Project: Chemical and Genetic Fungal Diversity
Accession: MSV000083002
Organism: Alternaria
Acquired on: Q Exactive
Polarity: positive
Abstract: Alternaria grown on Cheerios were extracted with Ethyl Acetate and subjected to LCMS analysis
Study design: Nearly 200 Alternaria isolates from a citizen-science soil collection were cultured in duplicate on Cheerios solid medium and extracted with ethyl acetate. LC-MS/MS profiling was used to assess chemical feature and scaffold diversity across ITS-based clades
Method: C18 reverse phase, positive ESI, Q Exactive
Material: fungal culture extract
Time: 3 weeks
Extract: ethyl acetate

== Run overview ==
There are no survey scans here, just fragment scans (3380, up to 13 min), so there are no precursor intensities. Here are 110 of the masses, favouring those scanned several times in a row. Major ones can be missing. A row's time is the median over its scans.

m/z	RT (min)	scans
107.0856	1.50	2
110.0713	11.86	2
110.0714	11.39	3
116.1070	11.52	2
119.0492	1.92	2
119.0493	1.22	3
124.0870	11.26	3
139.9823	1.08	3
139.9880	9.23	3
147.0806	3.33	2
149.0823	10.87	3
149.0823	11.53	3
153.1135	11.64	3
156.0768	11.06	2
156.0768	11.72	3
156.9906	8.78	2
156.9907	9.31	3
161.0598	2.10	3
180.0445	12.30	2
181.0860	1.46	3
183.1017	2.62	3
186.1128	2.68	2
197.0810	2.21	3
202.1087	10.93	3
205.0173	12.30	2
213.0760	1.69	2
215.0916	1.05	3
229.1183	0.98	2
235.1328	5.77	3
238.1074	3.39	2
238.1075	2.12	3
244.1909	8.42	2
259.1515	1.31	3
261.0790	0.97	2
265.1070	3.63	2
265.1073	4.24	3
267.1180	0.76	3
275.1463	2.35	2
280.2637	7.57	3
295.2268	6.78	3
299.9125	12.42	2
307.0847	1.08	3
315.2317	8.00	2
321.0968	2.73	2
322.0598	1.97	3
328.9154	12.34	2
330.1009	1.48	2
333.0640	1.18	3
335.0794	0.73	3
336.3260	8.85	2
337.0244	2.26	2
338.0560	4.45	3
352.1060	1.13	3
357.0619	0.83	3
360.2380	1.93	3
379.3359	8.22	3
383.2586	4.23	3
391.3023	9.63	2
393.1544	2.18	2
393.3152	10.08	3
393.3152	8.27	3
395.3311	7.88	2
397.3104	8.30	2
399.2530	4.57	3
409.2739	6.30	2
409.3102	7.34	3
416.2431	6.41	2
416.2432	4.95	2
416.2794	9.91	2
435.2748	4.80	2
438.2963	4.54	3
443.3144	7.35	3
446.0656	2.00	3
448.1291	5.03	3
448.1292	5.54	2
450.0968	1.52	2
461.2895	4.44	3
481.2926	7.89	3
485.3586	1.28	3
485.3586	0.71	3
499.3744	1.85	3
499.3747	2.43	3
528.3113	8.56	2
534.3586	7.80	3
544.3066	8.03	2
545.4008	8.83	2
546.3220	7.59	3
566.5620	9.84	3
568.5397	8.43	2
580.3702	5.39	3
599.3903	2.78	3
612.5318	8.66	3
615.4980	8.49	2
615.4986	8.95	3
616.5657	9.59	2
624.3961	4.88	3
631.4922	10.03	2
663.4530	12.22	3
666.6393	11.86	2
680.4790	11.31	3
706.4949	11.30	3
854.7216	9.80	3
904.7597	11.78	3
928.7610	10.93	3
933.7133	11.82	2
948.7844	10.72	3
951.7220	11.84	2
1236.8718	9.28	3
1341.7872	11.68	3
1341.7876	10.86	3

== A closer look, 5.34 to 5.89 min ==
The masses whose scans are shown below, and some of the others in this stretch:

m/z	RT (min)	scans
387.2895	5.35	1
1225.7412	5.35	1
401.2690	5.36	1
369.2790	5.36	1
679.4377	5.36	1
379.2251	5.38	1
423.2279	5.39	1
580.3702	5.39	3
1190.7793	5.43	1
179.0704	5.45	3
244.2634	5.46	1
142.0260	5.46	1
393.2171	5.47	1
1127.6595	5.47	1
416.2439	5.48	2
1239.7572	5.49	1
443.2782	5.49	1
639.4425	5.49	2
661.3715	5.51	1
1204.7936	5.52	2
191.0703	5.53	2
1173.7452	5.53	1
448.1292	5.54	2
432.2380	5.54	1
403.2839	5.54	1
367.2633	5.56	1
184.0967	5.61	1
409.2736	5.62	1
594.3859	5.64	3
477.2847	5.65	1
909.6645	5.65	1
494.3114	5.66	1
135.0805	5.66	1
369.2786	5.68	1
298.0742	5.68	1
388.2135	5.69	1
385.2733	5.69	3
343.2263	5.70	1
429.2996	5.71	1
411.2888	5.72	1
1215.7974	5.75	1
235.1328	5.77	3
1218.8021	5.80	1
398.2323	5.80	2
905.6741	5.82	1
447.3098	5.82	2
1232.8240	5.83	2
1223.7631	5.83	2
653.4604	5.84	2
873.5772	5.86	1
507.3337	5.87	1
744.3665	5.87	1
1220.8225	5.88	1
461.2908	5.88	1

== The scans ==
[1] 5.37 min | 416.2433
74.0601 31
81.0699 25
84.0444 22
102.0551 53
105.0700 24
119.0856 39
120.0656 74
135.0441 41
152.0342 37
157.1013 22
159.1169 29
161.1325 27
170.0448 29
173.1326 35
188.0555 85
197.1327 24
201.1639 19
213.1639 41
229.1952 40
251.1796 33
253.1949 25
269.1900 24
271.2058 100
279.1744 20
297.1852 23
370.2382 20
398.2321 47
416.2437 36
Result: Composition C24H34NO5+; not identified further. (p = 0.99).
Annotated peaks:
416.2437 C24H34NO5+ precursor
398.2321 C24H32NO4+ loss of H2O
370.2382 C23H32NO3+ loss of CH2O2
297.1852 C20H25O2+ loss of C4H9NO3
279.1744 C20H23O+ loss of C4H11NO4
271.2058 C19H27O+ loss of C5H7NO4
269.1900 C19H25O+ loss of C5H9NO4
253.1949 C19H25+ loss of C5H9NO5
251.1796 C19H23+ loss of C5H11NO5
229.1952 C17H25+ loss of C7H9NO5
213.1639 C16H21+
201.1639 C15H21+
197.1327 C15H17+
188.0555 C7H10NO5+
173.1326 C13H17+
170.0448 C7H8NO4+
161.1325 C12H17+
159.1169 C12H15+
157.1013 C12H13+
152.0342 C7H6NO3+
135.0441 C8H7O2+
120.0656 C4H10NO3+
119.0856 C9H11+
105.0700 C8H9+
102.0551 C4H8NO2+
84.0444 C4H6NO+
81.0699 C6H9+
74.0601 C3H8NO+

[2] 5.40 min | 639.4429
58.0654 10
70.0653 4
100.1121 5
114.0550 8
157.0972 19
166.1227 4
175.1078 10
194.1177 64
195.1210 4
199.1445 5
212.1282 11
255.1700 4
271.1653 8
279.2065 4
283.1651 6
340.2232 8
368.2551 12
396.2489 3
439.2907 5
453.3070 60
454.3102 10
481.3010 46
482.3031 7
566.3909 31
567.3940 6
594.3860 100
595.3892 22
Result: Ion formula probably C32H59N6O7+. (p = 0.63).
Annotated peaks:
594.3860 C30H52N5O7+ loss of C2H7N
566.3909 C29H52N5O6+ loss of C3H7NO
481.3010 C24H41N4O6+ loss of C8H18N2O
453.3070 C23H41N4O5+ loss of C9H18N2O2
439.2907 C22H39N4O5+
368.2551 C19H34N3O4+
340.2232 C17H30N3O4+
283.1651 C14H23N2O4+
271.1653 C13H23N2O4+
212.1282 C11H18NO3+
199.1445 C10H19N2O2+
194.1177 C11H16NO2+
175.1078 C7H15N2O3+
166.1227 C10H16NO+
157.0972 C7H13N2O2+
114.0550 C5H8NO2+
100.1121 C6H14N+
58.0654 C3H8N+

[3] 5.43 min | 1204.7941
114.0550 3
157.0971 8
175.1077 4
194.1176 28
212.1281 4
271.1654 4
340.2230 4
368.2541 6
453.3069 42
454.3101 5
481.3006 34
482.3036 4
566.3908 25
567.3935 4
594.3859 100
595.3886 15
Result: Ion formula probably C60H106N11O14+. This ion alone may not settle the call. Much of the strong signal is not assigned to this ion.

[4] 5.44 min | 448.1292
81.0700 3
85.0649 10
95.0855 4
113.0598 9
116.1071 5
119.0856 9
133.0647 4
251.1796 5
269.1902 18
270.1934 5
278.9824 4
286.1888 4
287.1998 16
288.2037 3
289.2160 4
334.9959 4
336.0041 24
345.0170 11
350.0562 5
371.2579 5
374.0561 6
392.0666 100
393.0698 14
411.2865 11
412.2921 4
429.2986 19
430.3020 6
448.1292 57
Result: Reads as metal adduct ion. (p = 0.50)

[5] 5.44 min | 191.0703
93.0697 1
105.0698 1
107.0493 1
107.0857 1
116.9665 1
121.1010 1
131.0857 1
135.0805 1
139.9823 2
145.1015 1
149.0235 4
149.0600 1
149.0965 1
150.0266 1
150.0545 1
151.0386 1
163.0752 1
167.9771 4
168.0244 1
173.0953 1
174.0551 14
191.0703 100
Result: Composition C11H11O3+; not identified further. May be an in-source fragment.

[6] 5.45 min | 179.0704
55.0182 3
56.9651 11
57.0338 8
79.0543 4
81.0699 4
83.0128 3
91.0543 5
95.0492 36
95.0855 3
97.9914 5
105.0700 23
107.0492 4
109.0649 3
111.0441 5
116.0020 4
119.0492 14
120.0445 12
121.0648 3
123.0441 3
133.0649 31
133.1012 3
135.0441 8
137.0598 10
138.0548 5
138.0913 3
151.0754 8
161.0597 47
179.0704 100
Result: Ion C10H11O3+, likely [M+H]+ of C10H10O3; structure open. (p = 0.88).
Annotated peaks:
179.0704 C10H11O3+ precursor
161.0597 C10H9O2+ loss of H2O
151.0754 C9H11O2+ loss of CO
137.0598 C8H9O2+ loss of C2H2O
135.0441 C8H7O2+ loss of C2H4O
133.0649 C9H9O+ loss of CH2O2
123.0441 C7H7O2+ loss of C3H4O
121.0648 C8H9O+ loss of C2H2O2
119.0492 C8H7O+ loss of C2H4O2
111.0441 C6H7O2+ loss of C4H4O
109.0649 C7H9O+ loss of C3H2O2
107.0492 C7H7O+ loss of C3H4O2
105.0700 C8H9+ loss of C2H2O3
95.0855 C7H11+ loss of C3O3
95.0492 C6H7O+ loss of C4H4O2
91.0543 C7H7+ loss of C3H4O3
83.0128 C4H3O2+ loss of C6H8O
81.0699 C6H9+ loss of C4H2O3
79.0543 C6H7+ loss of C4H4O3
57.0338 C3H5O+ loss of C7H6O2
55.0182 C3H3O+ loss of C7H8O2

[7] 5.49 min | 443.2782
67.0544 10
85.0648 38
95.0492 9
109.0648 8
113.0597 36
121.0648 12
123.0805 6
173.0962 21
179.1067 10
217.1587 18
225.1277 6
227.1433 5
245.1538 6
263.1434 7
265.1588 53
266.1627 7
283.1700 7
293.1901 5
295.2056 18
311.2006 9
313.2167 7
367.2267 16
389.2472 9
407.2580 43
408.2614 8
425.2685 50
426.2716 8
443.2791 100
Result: Composition C27H39O5+; not identified further. (p = 1.00).
Annotated peaks:
443.2791 C27H39O5+ precursor
425.2685 C27H37O4+ loss of H2O
407.2580 C27H35O3+ loss of 2 H2O
389.2472 C27H33O2+ loss of 3 H2O
367.2267 C24H31O3+ loss of C3H8O2
313.2167 C21H29O2+ loss of C6H10O3
311.2006 C21H27O2+ loss of C6H12O3
295.2056 C21H27O+ loss of C6H12O4
293.1901 C21H25O+ loss of C6H14O4
283.1700 C19H23O2+ loss of C8H16O3
265.1588 C19H21O+ loss of C8H18O4
245.1538 C16H21O2+ loss of C11H18O3
227.1433 C16H19O+
225.1277 C16H17O+
217.1587 C15H21O+
179.1067 C11H15O2+
173.0962 C12H13O+
123.0805 C8H11O+
121.0648 C8H9O+
113.0597 C6H9O2+
109.0648 C7H9O+
95.0492 C6H7O+
85.0648 C5H9O+
67.0544 C5H7+

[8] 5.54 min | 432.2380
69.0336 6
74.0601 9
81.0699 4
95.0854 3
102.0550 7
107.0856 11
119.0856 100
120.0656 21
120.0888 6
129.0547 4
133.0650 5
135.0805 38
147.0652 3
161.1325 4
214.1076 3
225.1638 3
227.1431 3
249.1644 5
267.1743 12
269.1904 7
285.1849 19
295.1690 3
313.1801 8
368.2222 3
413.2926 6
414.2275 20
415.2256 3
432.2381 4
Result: Ion formula probably C24H34NO6+. (p = 0.83).
Annotated peaks:
432.2381 C24H34NO6+ precursor
414.2275 C24H32NO5+ loss of H2O
313.1801 C20H25O3+ loss of C4H9NO3
285.1849 C19H25O2+ loss of C5H9NO4
269.1904 C19H25O+ loss of C5H9NO5
267.1743 C19H23O+ loss of C5H11NO5
249.1644 C19H21+ loss of C5H13NO6
161.1325 C12H17+
135.0805 C9H11O+
133.0650 C9H9O+
129.0547 C6H9O3+
120.0656 C4H10NO3+
119.0856 C9H11+
107.0856 C8H11+
102.0550 C4H8NO2+
74.0601 C3H8NO+
69.0336 C4H5O+

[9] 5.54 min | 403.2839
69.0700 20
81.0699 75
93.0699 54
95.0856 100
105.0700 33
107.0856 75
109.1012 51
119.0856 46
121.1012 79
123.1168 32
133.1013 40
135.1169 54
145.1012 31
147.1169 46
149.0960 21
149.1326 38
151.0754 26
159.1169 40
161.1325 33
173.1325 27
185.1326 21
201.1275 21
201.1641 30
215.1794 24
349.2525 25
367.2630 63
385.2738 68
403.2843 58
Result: Level 3: C25H38O4 | [M+H]+ | terpestacin or isomer | CC1=CCC2(C)C(=O)C(O)=C(C(C)CO)C2CC=C(C)C(O)CCC(C)=CCC1 Could also be CC1=CCC2(C)C(=O)C(=O)C(=C(C)CO)C2CCC(C)C(O)CCC(C)=CCC1.
Annotated peaks:
403.2843 C25H39O4+ precursor
385.2738 C25H37O3+ loss of H2O
367.2630 C25H35O2+ loss of 2 H2O
349.2525 C25H33O+ loss of 3 H2O
215.1794 C16H23+ loss of C9H16O4
201.1641 C15H21+
201.1275 C14H17O+
185.1326 C14H17+
173.1325 C13H17+
161.1325 C12H17+
159.1169 C12H15+
151.0754 C9H11O2+
149.1326 C11H17+
149.0960 C10H13O+
147.1169 C11H15+
145.1012 C11H13+
135.1169 C10H15+
133.1013 C10H13+
121.1012 C9H13+
119.0856 C9H11+
109.1012 C8H13+
107.0856 C8H11+
105.0700 C8H9+
95.0856 C7H11+

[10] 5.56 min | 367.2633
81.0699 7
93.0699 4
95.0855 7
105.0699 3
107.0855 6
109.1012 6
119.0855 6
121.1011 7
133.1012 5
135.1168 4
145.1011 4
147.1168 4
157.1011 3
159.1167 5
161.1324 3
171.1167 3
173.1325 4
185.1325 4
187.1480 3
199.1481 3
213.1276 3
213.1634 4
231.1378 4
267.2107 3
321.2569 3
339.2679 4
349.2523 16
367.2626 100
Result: Elutes with scan 9, and the two masses fit one molecule, C25H38O4, as [M+H]+ there and [M+H-2H2O]+ here. So this ion is probably C25H35O2+.
Annotated peaks:
367.2626 C25H35O2+ precursor
349.2523 C25H33O+ loss of H2O
339.2679 C24H35O+ loss of CO
321.2569 C24H33+ loss of CH2O2
267.2107 C20H27+ loss of C5H8O2
231.1378 C15H19O2+ loss of C10H16
213.1634 C16H21+ loss of C9H14O2
213.1276 C15H17O+ loss of C10H18O
199.1481 C15H19+ loss of C10H16O2
187.1480 C14H19+ loss of C11H16O2
185.1325 C14H17+ loss of C11H18O2
173.1325 C13H17+ loss of C12H18O2
171.1167 C13H15+ loss of C12H20O2
161.1324 C12H17+
159.1167 C12H15+
157.1011 C12H13+
147.1168 C11H15+
145.1011 C11H13+
135.1168 C10H15+
133.1012 C10H13+
121.1011 C9H13+
119.0855 C9H11+
109.1012 C8H13+
107.0855 C8H11+
105.0699 C8H9+
95.0855 C7H11+
93.0699 C7H9+
81.0699 C6H9+

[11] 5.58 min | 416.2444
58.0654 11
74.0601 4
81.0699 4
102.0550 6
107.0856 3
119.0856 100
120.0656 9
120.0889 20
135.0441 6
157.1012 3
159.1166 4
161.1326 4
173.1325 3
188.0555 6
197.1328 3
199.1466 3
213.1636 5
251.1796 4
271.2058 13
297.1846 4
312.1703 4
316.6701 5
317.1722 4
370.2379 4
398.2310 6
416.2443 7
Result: Ion C24H34NO5+, likely [M+H]+ of C24H33NO5; structure open. (p = 0.88).
Annotated peaks:
416.2443 C24H34NO5+ precursor
370.2379 C23H32NO3+ loss of CH2O2
271.2058 C19H27O+ loss of C5H7NO4
251.1796 C19H23+ loss of C5H11NO5
213.1636 C16H21+
188.0555 C7H10NO5+
161.1326 C12H17+
135.0441 C8H7O2+
120.0656 C4H10NO3+
119.0856 C9H11+
102.0550 C4H8NO2+
81.0699 C6H9+
74.0601 C3H8NO+
58.0654 C3H8N+

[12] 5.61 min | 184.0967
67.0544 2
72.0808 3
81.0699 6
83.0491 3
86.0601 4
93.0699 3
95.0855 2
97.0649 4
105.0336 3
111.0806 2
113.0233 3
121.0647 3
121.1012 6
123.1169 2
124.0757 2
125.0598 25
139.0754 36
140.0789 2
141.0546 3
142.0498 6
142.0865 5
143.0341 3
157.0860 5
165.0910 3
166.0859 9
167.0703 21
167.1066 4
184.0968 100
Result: Composition C9H14NO3+; not identified further. (p = 1.00).
Annotated peaks:
184.0968 C9H14NO3+ precursor
167.0703 C9H11O3+ loss of NH3
166.0859 C9H12NO2+ loss of H2O
157.0860 C8H13O3+ loss of HCN
142.0865 C7H12NO2+ loss of C2H2O
142.0498 C6H8NO3+ loss of C3H6
141.0546 C7H9O3+ loss of C2H5N
139.0754 C8H11O2+ loss of CH3NO
125.0598 C7H9O2+ loss of C2H5NO
124.0757 C7H10NO+ loss of C2H4O2
121.0647 C8H9O+ loss of CH5NO2
113.0233 C5H5O3+ loss of C4H9N
111.0806 C7H11O+ loss of C2H3NO2
105.0336 C7H5O+
97.0649 C6H9O+ loss of C3H5NO2
95.0855 C7H11+ loss of C2H3NO3
93.0699 C7H9+ loss of C2H5NO3
86.0601 C4H8NO+ loss of C5H6O2
83.0491 C5H7O+ loss of C4H7NO2
81.0699 C6H9+ loss of C3H5NO3
72.0808 C4H10N+ loss of C5H4O3
67.0544 C5H7+ loss of C4H7NO3

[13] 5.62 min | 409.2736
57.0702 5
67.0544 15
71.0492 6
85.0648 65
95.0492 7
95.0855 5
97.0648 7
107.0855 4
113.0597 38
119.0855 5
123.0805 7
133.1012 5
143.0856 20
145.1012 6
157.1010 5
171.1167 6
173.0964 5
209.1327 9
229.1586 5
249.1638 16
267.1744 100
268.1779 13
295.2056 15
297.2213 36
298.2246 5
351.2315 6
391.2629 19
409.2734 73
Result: Ion formula probably C27H37O3+. (p = 0.55).
Annotated peaks:
409.2734 C27H37O3+ precursor
391.2629 C27H35O2+ loss of H2O
351.2315 C24H31O2+ loss of C3H6O
297.2213 C21H29O+ loss of C6H8O2
295.2056 C21H27O+ loss of C6H10O2
267.1744 C19H23O+ loss of C8H14O2
249.1638 C19H21+ loss of C8H16O3
229.1586 C16H21O+ loss of C11H16O2
209.1327 C16H17+
173.0964 C12H13O+
171.1167 C13H15+
157.1010 C12H13+
145.1012 C11H13+
143.0856 C11H11+
133.1012 C10H13+
123.0805 C8H11O+
119.0855 C9H11+
113.0597 C6H9O2+
107.0855 C8H11+
97.0648 C6H9O+
95.0855 C7H11+
95.0492 C6H7O+
85.0648 C5H9O+
71.0492 C4H7O+
67.0544 C5H7+
57.0702 C4H9+

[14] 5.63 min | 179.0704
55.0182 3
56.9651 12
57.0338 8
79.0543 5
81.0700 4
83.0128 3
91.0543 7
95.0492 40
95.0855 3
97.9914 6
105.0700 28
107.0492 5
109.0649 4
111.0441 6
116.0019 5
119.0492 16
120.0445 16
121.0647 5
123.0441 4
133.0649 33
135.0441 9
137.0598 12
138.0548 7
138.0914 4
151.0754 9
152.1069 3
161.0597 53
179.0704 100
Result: Ion C10H11O3+, likely [M+H]+ of C10H10O3; structure open. (p = 0.87).
Annotated peaks:
179.0704 C10H11O3+ precursor
161.0597 C10H9O2+ loss of H2O
151.0754 C9H11O2+ loss of CO
137.0598 C8H9O2+ loss of C2H2O
135.0441 C8H7O2+ loss of C2H4O
133.0649 C9H9O+ loss of CH2O2
123.0441 C7H7O2+ loss of C3H4O
121.0647 C8H9O+ loss of C2H2O2
119.0492 C8H7O+ loss of C2H4O2
111.0441 C6H7O2+ loss of C4H4O
109.0649 C7H9O+ loss of C3H2O2
107.0492 C7H7O+ loss of C3H4O2
105.0700 C8H9+ loss of C2H2O3
95.0855 C7H11+ loss of C3O3
95.0492 C6H7O+ loss of C4H4O2
91.0543 C7H7+ loss of C3H4O3
83.0128 C4H3O2+ loss of C6H8O
81.0700 C6H9+ loss of C4H2O3
79.0543 C6H7+ loss of C4H4O3
57.0338 C3H5O+ loss of C7H6O2
55.0182 C3H3O+ loss of C7H8O2

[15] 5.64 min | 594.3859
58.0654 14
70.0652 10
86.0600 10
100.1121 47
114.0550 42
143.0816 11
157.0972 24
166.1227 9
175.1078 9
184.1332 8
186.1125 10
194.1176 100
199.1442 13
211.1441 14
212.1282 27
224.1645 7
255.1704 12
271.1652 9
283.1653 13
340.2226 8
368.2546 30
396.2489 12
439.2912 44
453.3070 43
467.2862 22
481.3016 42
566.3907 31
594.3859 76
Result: Composition C30H52N5O7+; not identified further. (p = 1.00). Class: Peptidomimetics.
Annotated peaks:
594.3859 C30H52N5O7+ precursor
566.3907 C29H52N5O6+ loss of CO
481.3016 C24H41N4O6+ loss of C6H11NO
467.2862 C23H39N4O6+ loss of C7H13NO
453.3070 C23H41N4O5+ loss of C7H11NO2
439.2912 C22H39N4O5+ loss of C8H13NO2
396.2489 C20H34N3O5+ loss of C10H18N2O2
368.2546 C19H34N3O4+
340.2226 C17H30N3O4+
283.1653 C14H23N2O4+
271.1652 C13H23N2O4+
255.1704 C13H23N2O3+
224.1645 C13H22NO2+
212.1282 C11H18NO3+
211.1441 C11H19N2O2+
199.1442 C10H19N2O2+
194.1176 C11H16NO2+
186.1125 C9H16NO3+
184.1332 C10H18NO2+
175.1078 C7H15N2O3+
166.1227 C10H16NO+
157.0972 C7H13N2O2+
143.0816 C6H11N2O2+
114.0550 C5H8NO2+
100.1121 C6H14N+
86.0600 C4H8NO+
70.0652 C4H8N+
58.0654 C3H8N+

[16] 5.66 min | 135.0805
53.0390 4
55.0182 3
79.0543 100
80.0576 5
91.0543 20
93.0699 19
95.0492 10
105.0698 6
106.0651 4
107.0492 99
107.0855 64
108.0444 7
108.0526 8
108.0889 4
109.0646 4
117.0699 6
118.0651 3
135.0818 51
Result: Composition C9H11O+; not identified further. (p = 1.00).
Annotated peaks:
135.0818 C9H11O+ precursor
117.0699 C9H9+ loss of H2O
107.0855 C8H11+ loss of CO
107.0492 C7H7O+ loss of C2H4
105.0698 C8H9+ loss of CH2O
95.0492 C6H7O+ loss of C3H4
93.0699 C7H9+ loss of C2H2O
91.0543 C7H7+ loss of C2H4O
79.0543 C6H7+ loss of C3H4O

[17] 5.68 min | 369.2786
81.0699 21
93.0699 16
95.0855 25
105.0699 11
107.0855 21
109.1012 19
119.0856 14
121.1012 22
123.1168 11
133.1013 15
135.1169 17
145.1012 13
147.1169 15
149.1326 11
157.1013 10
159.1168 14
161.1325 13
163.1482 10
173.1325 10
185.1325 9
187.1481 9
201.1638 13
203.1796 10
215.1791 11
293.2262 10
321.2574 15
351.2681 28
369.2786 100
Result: Composition C25H37O2+; not identified further. (p = 1.00).
Annotated peaks:
369.2786 C25H37O2+ precursor
351.2681 C25H35O+ loss of H2O
321.2574 C24H33+ loss of CH4O2
293.2262 C22H29+ loss of C3H8O2
215.1791 C16H23+ loss of C9H14O2
203.1796 C15H23+ loss of C10H14O2
201.1638 C15H21+ loss of C10H16O2
187.1481 C14H19+ loss of C11H18O2
185.1325 C14H17+ loss of C11H20O2
173.1325 C13H17+ loss of C12H20O2
163.1482 C12H19+
161.1325 C12H17+
159.1168 C12H15+
157.1013 C12H13+
149.1326 C11H17+
147.1169 C11H15+
145.1012 C11H13+
135.1169 C10H15+
133.1013 C10H13+
123.1168 C9H15+
121.1012 C9H13+
119.0856 C9H11+
109.1012 C8H13+
107.0855 C8H11+
105.0699 C8H9+
95.0855 C7H11+
93.0699 C7H9+
81.0699 C6H9+

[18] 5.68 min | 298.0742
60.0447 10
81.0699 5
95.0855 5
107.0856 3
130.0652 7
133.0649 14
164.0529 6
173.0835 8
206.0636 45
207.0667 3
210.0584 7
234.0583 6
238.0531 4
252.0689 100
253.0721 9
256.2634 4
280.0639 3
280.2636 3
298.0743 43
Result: Ion C13H16NO5S+, likely [M+H]+ of C13H15NO5S; structure open. (p = 0.88).
Annotated peaks:
298.0743 C13H16NO5S+ precursor
252.0689 C12H14NO3S+ loss of CH2O2
238.0531 C11H12NO3S+ loss of C2H4O2
234.0583 C12H12NO2S+ loss of CH2O2 + H2O
210.0584 C10H12NO2S+ loss of C3H4O3
206.0636 C11H12NOS+ loss of C2H4O4
164.0529 C9H10NS+ loss of C4H6O5
133.0649 C9H9O+ loss of C4H7NO4S
130.0652 C9H8N+ loss of C4H8O5S
95.0855 C7H11+
81.0699 C6H9+
60.0447 C2H6NO+

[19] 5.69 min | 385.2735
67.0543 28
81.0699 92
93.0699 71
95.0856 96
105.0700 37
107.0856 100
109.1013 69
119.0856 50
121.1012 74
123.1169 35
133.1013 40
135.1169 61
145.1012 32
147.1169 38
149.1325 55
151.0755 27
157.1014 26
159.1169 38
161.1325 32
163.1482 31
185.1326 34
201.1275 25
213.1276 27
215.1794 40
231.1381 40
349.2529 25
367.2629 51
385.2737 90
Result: [M+H-H2O]+ of terpestacin (C25H38O4); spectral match. C1=C(C)CCC=C(C)CCC(O)C(C)=CCC2C(C(C)CO)=C(O)C(=O)C2(C)C1. Class: Organooxygen compounds.
Annotated peaks:
385.2737 C25H37O3+ precursor
367.2629 C25H35O2+ loss of H2O
349.2529 C25H33O+ loss of 2 H2O
231.1381 C15H19O2+ loss of C10H18O
215.1794 C16H23+ loss of C9H14O3
213.1276 C15H17O+ loss of C10H20O2
185.1326 C14H17+
163.1482 C12H19+
161.1325 C12H17+
159.1169 C12H15+
157.1014 C12H13+
151.0755 C9H11O2+
149.1325 C11H17+
147.1169 C11H15+
145.1012 C11H13+
135.1169 C10H15+
133.1013 C10H13+
123.1169 C9H15+
121.1012 C9H13+
119.0856 C9H11+
109.1013 C8H13+
107.0856 C8H11+
105.0700 C8H9+
95.0856 C7H11+
93.0699 C7H9+
81.0699 C6H9+

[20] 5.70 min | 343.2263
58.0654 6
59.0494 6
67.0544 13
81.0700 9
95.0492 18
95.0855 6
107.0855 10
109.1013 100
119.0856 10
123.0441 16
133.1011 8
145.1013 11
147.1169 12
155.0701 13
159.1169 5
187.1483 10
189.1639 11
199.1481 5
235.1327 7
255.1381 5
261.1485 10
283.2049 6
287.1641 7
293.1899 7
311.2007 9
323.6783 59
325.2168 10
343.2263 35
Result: Composition C22H31O3+; not identified further. (p = 1.00).
Annotated peaks:
343.2263 C22H31O3+ precursor
325.2168 C22H29O2+ loss of H2O
311.2007 C21H27O2+ loss of CH4O
293.1899 C21H25O+
287.1641 C18H23O3+ loss of C4H8
283.2049 C20H27O+ loss of C2H4O2
261.1485 C16H21O3+ loss of C6H10
255.1381 C17H19O2+ loss of C5H12O
235.1327 C14H19O3+ loss of C8H12
199.1481 C15H19+ loss of C7H12O3
189.1639 C14H21+ loss of C8H10O3
187.1483 C14H19+ loss of C8H12O3
159.1169 C12H15+ loss of C10H16O3
155.0701 C8H11O3+ loss of C14H20
147.1169 C11H15+ loss of C11H16O3
145.1013 C11H13+ loss of C11H18O3
133.1011 C10H13+
123.0441 C7H7O2+
119.0856 C9H11+
109.1013 C8H13+
107.0855 C8H11+
95.0855 C7H11+
95.0492 C6H7O+
81.0700 C6H9+
67.0544 C5H7+
59.0494 C3H7O+

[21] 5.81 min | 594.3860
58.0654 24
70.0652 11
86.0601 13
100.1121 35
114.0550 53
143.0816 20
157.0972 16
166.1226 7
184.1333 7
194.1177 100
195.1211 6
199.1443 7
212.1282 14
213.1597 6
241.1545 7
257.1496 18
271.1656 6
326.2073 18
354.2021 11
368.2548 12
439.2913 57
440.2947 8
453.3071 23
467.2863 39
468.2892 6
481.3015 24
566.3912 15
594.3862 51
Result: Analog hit: destruxin B2 | CC(C)CC1OC(=O)CCNC(=O)C(C)N(C)C(=O)C(C(C)C)N(C)C(=O)C(C(C)C)NC(=O)C2CCCN2C1=O | [M+H]+ | delta +14.0157 | +CH2. Likely C30H51N5O7, observed as [M+H]+. Treat the relationship as a lead only.
Annotated peaks:
594.3862 C30H52N5O7+ precursor
481.3015 C24H41N4O6+ loss of C6H11NO
467.2863 C23H39N4O6+ loss of C7H13NO
453.3071 C23H41N4O5+ loss of C7H11NO2
439.2913 C22H39N4O5+ loss of C8H13NO2
368.2548 C19H34N3O4+
271.1656 C13H23N2O4+
213.1597 C11H21N2O2+
212.1282 C11H18NO3+
199.1443 C10H19N2O2+
194.1177 C11H16NO2+
157.0972 C7H13N2O2+
114.0550 C5H8NO2+
100.1121 C6H14N+
86.0601 C4H8NO+
70.0652 C4H8N+
58.0654 C3H8N+

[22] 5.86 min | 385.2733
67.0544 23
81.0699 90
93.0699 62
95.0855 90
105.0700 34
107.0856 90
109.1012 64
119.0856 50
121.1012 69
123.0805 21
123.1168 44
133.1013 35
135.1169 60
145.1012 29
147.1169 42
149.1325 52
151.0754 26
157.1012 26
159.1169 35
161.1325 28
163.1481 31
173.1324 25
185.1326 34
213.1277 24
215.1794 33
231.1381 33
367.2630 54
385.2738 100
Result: C25H38O4, seen as [M+H-H2O]+. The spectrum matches terpestacin, CC1=CCC2(C)C(=O)C(O)=C(C(C)CO)C2CC=C(C)C(O)CCC(C)=CCC1 (MSI level 2). Class: Organic oxygen compounds / Organooxygen compounds.
Annotated peaks:
385.2738 C25H37O3+ precursor
367.2630 C25H35O2+ loss of H2O
231.1381 C15H19O2+ loss of C10H18O
215.1794 C16H23+ loss of C9H14O3
213.1277 C15H17O+ loss of C10H20O2
185.1326 C14H17+
173.1324 C13H17+
163.1481 C12H19+
161.1325 C12H17+
159.1169 C12H15+
157.1012 C12H13+
151.0754 C9H11O2+
149.1325 C11H17+
147.1169 C11H15+
145.1012 C11H13+
135.1169 C10H15+
133.1013 C10H13+
123.1168 C9H15+
121.1012 C9H13+
119.0856 C9H11+
109.1012 C8H13+
107.0856 C8H11+
105.0700 C8H9+
95.0855 C7H11+
93.0699 C7H9+
81.0699 C6H9+

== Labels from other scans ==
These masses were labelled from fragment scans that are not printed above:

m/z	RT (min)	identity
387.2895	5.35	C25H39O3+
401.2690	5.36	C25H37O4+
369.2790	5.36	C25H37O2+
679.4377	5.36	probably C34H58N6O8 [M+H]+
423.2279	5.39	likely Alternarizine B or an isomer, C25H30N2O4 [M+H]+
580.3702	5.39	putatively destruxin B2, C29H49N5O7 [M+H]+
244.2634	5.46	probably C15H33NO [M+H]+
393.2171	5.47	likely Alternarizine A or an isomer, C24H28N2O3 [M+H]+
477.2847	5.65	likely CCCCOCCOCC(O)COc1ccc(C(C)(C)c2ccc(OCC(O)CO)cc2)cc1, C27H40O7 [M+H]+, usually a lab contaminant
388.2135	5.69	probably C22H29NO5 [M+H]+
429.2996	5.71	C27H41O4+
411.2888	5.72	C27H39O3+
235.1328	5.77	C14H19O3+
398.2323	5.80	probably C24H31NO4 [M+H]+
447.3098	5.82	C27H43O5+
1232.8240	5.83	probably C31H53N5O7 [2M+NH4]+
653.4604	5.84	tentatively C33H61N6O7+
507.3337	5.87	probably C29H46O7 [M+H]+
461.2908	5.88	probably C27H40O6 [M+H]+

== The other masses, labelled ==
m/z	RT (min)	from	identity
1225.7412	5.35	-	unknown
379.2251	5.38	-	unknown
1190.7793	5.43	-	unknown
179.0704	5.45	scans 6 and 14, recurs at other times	probably C10H10O3 [M+H]+ (perhaps background, or a peak's tail)
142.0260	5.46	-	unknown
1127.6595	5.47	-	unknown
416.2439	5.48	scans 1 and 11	probably C24H33NO5 [M+H]+
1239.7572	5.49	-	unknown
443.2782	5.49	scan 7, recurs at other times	C27H39O5+ (perhaps background, or a peak's tail)
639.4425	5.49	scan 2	tentatively C32H59N6O7+
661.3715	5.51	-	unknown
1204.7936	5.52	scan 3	tentatively C60H106N11O14+ (the spectrum may be mixed)
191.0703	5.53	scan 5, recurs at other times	probably C11H11O3+ (perhaps background, or a peak's tail)
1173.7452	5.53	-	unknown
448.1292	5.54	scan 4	probably a metal adduct ion
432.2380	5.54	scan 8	tentatively C24H34NO6+
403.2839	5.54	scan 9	tentatively terpestacin or an isomer, C25H38O4 [M+H]+
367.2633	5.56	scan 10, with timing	probably [M+H-2H2O]+ of the molecule that gives 403.2839 (tentatively terpestacin or an isomer)
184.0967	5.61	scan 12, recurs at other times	C9H14NO3+ (perhaps background, or a peak's tail)
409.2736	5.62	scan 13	tentatively C27H37O3+
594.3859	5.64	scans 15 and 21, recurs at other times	probably C30H51N5O7 [M+H]+ (perhaps background, or a peak's tail)
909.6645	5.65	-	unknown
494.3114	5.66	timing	probably [M+NH4]+ of the molecule that gives 477.2847 (C27H40O7), usually a lab contaminant
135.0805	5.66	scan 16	C9H11O+
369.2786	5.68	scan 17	C25H37O2+
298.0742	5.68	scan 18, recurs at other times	probably C13H15NO5S [M+H]+ (perhaps background, or a peak's tail)
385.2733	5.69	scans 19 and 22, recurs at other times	putatively terpestacin, C25H38O4 [M+H-H2O]+ (perhaps background, or a peak's tail)
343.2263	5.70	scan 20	C22H31O3+
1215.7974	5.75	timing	probably [2M+H]+ of the molecule that gives 1232.8240 (C31H53N5O7)
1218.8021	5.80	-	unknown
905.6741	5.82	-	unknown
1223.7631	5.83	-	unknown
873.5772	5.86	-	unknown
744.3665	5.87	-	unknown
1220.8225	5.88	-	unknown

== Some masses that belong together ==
- At 5.54 min, 2 masses probably come from one molecule, tentatively terpestacin or an isomer (C25H38O4): 403.2839 [M+H]+ and 367.2633 [M+H-2H2O]+.
- At 5.65 min, 2 masses probably come from one molecule, likely CCCCOCCOCC(O)COc1ccc(C(C)(C)c2ccc(OCC(O)CO)cc2)cc1 (C27H40O7), usually a lab contaminant: 477.2847 [M+H]+ and 494.3114 [M+NH4]+.
- At 5.83 min, 2 masses probably come from one molecule, C31H53N5O7: 1232.8240 [2M+NH4]+ and 1215.7974 [2M+H]+.